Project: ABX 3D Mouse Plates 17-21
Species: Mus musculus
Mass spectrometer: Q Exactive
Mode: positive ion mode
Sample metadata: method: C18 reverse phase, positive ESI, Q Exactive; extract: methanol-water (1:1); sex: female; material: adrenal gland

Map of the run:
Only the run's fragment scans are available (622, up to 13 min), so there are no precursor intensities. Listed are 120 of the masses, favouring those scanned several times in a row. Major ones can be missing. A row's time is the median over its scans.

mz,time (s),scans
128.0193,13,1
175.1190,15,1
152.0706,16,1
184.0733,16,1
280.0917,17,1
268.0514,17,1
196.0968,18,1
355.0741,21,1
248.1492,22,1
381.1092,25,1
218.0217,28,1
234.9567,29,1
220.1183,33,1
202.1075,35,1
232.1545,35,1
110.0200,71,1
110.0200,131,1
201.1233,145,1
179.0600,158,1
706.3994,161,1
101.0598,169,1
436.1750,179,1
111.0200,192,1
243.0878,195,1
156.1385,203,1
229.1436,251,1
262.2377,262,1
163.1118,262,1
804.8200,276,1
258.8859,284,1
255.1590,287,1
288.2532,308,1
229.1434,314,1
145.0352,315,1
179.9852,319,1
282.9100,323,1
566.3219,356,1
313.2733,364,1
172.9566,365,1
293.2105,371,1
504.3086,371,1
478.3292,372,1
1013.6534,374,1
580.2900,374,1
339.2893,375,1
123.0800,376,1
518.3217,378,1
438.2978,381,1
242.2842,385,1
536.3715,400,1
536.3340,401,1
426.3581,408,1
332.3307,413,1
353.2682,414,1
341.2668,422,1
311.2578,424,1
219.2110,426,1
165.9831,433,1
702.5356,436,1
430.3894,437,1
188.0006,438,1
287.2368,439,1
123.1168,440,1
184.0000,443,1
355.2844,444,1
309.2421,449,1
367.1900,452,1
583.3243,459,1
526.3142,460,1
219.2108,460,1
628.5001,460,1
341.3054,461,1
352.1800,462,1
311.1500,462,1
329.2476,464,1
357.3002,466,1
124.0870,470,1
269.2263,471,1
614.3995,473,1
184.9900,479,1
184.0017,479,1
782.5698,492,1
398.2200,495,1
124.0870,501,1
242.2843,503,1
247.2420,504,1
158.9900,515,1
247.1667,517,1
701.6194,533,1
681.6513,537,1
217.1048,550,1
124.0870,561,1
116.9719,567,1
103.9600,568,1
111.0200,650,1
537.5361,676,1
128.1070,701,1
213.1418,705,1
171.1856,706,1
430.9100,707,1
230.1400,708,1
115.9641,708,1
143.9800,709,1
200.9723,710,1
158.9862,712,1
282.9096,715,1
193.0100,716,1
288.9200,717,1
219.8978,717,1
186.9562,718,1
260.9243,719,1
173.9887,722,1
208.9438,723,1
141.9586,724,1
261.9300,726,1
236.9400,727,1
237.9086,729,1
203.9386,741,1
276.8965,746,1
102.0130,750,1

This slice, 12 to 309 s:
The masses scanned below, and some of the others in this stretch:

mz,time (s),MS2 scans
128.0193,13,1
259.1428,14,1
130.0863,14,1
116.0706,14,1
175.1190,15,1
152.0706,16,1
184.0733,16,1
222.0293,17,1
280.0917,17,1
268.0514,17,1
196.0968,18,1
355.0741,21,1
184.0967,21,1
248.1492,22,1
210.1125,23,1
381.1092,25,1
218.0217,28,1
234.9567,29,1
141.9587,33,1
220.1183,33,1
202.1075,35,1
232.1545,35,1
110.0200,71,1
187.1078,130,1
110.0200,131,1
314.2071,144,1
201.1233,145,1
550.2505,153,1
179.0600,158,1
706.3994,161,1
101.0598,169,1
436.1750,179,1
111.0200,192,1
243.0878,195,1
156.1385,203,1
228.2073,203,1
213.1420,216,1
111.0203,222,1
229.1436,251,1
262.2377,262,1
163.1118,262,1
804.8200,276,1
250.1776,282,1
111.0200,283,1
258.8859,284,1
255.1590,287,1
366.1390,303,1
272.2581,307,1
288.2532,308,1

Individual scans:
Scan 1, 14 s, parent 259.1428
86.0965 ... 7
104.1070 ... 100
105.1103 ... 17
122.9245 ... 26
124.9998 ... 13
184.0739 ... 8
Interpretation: Low-mass fragments fit 104.1070 C5H14NO+, 86.0965 C5H12N+. Possible markers: 104.1070 (choline).

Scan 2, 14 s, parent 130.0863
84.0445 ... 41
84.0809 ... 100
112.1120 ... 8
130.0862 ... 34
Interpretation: Composition C6H12NO2+; not identified further. Likely class: Carboxylic acids and derivatives.
Peak assignments: 84.0445 C4H6NO+; 84.0809 C5H10N+; 130.0862 C6H12NO2+ precursor

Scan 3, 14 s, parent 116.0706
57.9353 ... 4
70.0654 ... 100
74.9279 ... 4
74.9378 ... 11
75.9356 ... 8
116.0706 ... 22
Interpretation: Composition C5H10NO2+; not identified further. Likely class: Carboxylic acids and derivatives. Possibly formed in the source.
Peak assignments: 70.0654 C4H8N+; 116.0706 C5H10NO2+ precursor

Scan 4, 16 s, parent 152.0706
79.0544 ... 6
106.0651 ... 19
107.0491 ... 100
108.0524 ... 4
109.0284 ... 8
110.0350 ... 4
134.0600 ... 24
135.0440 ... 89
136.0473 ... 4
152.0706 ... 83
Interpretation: Putatively Norepinephrine (C8H11NO3, [M+H-H2O]+): NCC(O)c1ccc(O)c(O)c1.
Peak assignments: 79.0544 C6H7+; 106.0651 C7H8N+; 107.0491 C7H7O+; 109.0284 C6H5O2+; 134.0600 C8H8NO+; 135.0440 C8H7O2+; 152.0706 C8H10NO2+ precursor

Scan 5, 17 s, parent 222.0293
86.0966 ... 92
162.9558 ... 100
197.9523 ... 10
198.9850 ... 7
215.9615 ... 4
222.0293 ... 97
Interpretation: Phosphocholine, C[N+](C)(C)CCOP(=O)([O-])O; C5H14NO4P, [M+K]+. No standard was run.
Peak assignments: 86.0966 C5H12N+; 162.9558 C2H5KO4P+; 222.0293 C5H14KNO4P+ precursor
Possible structures for C5H14NO4P [M+K]+ (probability): Phosphocholine, C[N+](C)(C)CCOP(=O)([O-])O 0.90; something else 0.10

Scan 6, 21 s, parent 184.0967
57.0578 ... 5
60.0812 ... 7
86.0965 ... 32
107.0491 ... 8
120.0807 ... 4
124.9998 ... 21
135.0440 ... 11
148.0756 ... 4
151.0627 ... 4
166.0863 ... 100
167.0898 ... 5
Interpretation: C9H13NO3, [M+H]+: Epinephrine or an isomer (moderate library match). CNCC(O)c1ccc(O)c(O)c1.
Peak assignments: 107.0491 C7H7O+; 120.0807 C8H10N+; 135.0440 C8H7O2+; 148.0756 C9H10NO+; 166.0863 C9H12NO2+

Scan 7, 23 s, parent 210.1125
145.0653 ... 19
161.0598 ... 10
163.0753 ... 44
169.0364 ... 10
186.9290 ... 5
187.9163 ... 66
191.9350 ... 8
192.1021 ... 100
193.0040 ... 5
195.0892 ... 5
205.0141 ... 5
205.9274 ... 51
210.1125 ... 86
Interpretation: Likely formula C11H15NO3 ([M+H]+, ion C11H16NO3+).
Peak assignments: 145.0653 C10H9O+; 161.0598 C10H9O2+; 163.0753 C10H11O2+; 192.1021 C11H14NO2+; 210.1125 C11H16NO3+ precursor

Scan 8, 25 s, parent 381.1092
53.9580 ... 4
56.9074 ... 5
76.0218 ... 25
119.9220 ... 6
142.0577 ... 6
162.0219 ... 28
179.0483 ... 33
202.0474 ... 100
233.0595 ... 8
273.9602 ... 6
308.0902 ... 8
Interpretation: Tentative formulas, best first: C15H22N2NaO6S+, score 0.12.

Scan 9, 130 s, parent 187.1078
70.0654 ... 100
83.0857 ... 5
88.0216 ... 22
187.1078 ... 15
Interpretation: Likely formula C8H14N2O3 ([M+H]+, ion C8H15N2O3+). Likely class: Carboxylic acids and derivatives.
Peak assignments: 70.0654 C4H8N+; 83.0857 C6H11+; 187.1078 C8H15N2O3+ precursor
Possible structures for C8H14N2O3 [M+H]+ (probability): H-pro-ala-oh, CC(NC(=O)C1CCCN1)C(=O)O 0.41; something else 0.59

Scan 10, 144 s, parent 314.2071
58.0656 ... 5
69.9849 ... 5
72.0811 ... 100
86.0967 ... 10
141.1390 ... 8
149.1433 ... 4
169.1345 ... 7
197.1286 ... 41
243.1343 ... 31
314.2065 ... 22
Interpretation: Composition C15H28N3O4+; not identified further.
Peak assignments: 58.0656 C3H8N+; 72.0811 C4H10N+; 86.0967 C5H12N+; 141.1390 C8H17N2+; 169.1345 C9H17N2O+; 197.1286 C10H17N2O2+; 243.1343 C11H19N2O4+; 314.2065 C15H28N3O4+ precursor

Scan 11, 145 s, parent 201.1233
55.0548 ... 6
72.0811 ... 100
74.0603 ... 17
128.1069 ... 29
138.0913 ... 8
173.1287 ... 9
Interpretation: Composition C9H17N2O3+; not identified further. Likely class: Carboxylic acids and derivatives.
Peak assignments: 55.0548 C4H7+; 72.0811 C4H10N+; 74.0603 C3H8NO+; 128.1069 C7H14NO+; 138.0913 C8H12NO+; 173.1287 C8H17N2O2+
Possible structures for C9H16N2O3 [M+H]+ (probability): 3-[(1R)-1-hydroxyethyl]-6-propan-2-ylpiperazine-2,5-dione, CC(C)C1NC(=O)C(C(C)O)NC1=O 0.18; something else 0.82

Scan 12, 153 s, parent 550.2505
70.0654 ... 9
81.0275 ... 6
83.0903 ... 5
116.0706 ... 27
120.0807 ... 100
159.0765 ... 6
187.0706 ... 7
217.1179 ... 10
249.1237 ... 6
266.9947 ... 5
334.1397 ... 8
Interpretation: Likely formula C25H35N5O9 ([M+H]+, ion C25H36N5O9+).
Peak assignments: 70.0654 C4H8N+; 116.0706 C5H10NO2+; 120.0807 C8H10N+; 159.0765 C6H11N2O3+; 187.0706 C7H11N2O4+; 217.1179 C9H17N2O4+; 249.1237 C13H17N2O3+; 334.1397 C16H20N3O5+

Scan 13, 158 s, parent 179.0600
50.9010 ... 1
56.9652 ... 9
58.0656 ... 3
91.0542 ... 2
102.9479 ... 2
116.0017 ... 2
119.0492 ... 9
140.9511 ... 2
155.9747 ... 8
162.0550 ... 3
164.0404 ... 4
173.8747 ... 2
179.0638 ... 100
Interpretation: Low-mass fragments fit 58.0656 C3H8N+.

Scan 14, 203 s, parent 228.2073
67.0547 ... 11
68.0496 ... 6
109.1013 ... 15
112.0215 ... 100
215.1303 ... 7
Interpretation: Low-mass fragments fit 109.1013 C8H13+, 68.0496 C4H6N+, 67.0547 C5H7+.

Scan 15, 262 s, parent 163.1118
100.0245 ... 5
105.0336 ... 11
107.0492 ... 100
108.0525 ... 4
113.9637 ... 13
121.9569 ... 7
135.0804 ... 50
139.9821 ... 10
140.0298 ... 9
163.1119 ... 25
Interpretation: Composition C11H15O+; not identified further.
Peak assignments: 105.0336 C7H5O+; 107.0492 C7H7O+; 135.0804 C9H11O+; 163.1119 C11H15O+ precursor

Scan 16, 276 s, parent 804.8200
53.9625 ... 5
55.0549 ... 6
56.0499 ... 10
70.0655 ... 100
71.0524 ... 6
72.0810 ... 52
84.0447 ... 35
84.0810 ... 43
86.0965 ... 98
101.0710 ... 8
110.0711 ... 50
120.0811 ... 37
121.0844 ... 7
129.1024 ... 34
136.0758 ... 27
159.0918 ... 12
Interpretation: Low-mass fragments fit 159.0918 C10H11N2+, 136.0758 C8H10NO+, 129.1024 C6H13N2O+, 120.0811 C8H10N+, 110.0711 C5H8N3+, 101.0710 C4H9N2O+, 86.0965 C5H12N+, 84.0810 C5H10N+, 84.0447 C4H6NO+, 72.0810 C4H10N+, 70.0655 C4H8N+, 56.0499 C3H6N+. Possible markers: 136.0758 (tyrosine immonium), 120.0811 (phenylalanine immonium), 110.0711 (histidine immonium).

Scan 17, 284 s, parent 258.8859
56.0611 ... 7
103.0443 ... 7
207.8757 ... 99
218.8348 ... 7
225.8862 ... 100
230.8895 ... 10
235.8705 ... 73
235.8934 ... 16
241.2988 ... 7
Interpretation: Reads as iron adduct ion (Fe2C4H5NO5+).

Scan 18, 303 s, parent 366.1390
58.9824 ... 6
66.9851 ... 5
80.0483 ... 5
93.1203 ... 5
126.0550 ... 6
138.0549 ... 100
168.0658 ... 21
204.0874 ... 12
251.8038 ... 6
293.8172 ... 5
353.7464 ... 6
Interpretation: [M+H-H2O]+ of C14H25NO11; a weak lead is Gal.beta.1-4GlcNAc, CC(=O)NC1C(O)OC(CO)C(OC2OC(CO)C(O)C(O)C2O)C1O or something close to it. Likely class: Organooxygen compounds.
Peak assignments: 126.0550 C6H8NO2+; 138.0549 C7H8NO2+; 168.0658 C8H10NO3+; 204.0874 C8H14NO5+

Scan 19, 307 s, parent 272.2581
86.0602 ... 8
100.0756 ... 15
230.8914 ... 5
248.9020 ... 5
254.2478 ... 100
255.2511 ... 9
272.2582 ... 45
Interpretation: Likely formula C16H33NO2 ([M+H]+, ion C16H34NO2+).
Peak assignments: 86.0602 C4H8NO+; 100.0756 C5H10NO+; 254.2478 C16H32NO+; 272.2582 C16H34NO2+ precursor
Possible structures for C16H33NO2 [M+H]+ (probability): CCCCCCCCCCCCN1CCOC(O)C1 (in silico) 0.11; something else 0.89

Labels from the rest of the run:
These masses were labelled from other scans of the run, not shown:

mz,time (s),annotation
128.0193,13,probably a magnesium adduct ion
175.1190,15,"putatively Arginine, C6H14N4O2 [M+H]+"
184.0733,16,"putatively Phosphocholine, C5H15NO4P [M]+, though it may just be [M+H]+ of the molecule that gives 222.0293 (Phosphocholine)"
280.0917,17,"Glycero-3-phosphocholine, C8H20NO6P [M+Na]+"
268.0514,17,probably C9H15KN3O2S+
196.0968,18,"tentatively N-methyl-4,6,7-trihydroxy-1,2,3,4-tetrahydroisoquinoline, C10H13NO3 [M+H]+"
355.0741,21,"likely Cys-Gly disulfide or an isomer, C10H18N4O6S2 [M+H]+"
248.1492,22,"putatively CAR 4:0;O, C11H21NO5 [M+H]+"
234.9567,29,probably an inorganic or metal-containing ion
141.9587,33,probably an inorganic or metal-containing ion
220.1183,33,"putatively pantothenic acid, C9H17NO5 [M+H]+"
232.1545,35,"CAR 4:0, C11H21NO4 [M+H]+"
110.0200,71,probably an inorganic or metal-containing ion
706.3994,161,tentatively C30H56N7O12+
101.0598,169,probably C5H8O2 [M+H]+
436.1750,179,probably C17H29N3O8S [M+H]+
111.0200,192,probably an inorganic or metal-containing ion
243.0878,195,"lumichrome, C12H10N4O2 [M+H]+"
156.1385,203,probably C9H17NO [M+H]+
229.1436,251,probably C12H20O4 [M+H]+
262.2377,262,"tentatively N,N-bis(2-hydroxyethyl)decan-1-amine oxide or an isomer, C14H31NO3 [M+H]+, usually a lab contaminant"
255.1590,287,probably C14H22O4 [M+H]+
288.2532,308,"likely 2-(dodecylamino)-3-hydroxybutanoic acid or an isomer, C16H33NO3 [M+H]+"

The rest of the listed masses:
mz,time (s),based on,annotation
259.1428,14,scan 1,unassigned
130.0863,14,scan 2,C6H12NO2+
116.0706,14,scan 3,C5H10NO2+
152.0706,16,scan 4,"putatively Norepinephrine, C8H11NO3 [M+H-H2O]+"
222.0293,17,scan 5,"Phosphocholine, C5H14NO4P [M+K]+"
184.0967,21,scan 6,"tentatively Epinephrine or an isomer, C9H13NO3 [M+H]+"
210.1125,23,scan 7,probably C11H15NO3 [M+H]+
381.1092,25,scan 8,unassigned
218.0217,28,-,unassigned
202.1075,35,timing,probably [M+H-H2O]+ of the molecule that gives 220.1183 (putatively pantothenic acid)
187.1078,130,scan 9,probably C8H14N2O3 [M+H]+
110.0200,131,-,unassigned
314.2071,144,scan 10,C15H28N3O4+
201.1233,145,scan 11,C9H17N2O3+
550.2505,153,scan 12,probably C25H35N5O9 [M+H]+
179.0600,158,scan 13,unassigned
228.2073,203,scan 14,unassigned
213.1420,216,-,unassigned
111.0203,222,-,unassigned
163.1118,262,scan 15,C11H15O+
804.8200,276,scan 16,unassigned
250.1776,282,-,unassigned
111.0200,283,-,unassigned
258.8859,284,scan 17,probably an iron adduct ion
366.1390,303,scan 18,"tentatively Gal.beta.1-4GlcNAc or an isomer, C14H25NO11 [M+H-H2O]+"
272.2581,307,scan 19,probably C16H33NO2 [M+H]+

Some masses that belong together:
- At 33 s, 2 masses probably come from one molecule, putatively pantothenic acid (C9H17NO5): 220.1183 [M+H]+ and 202.1075 [M+H-H2O]+.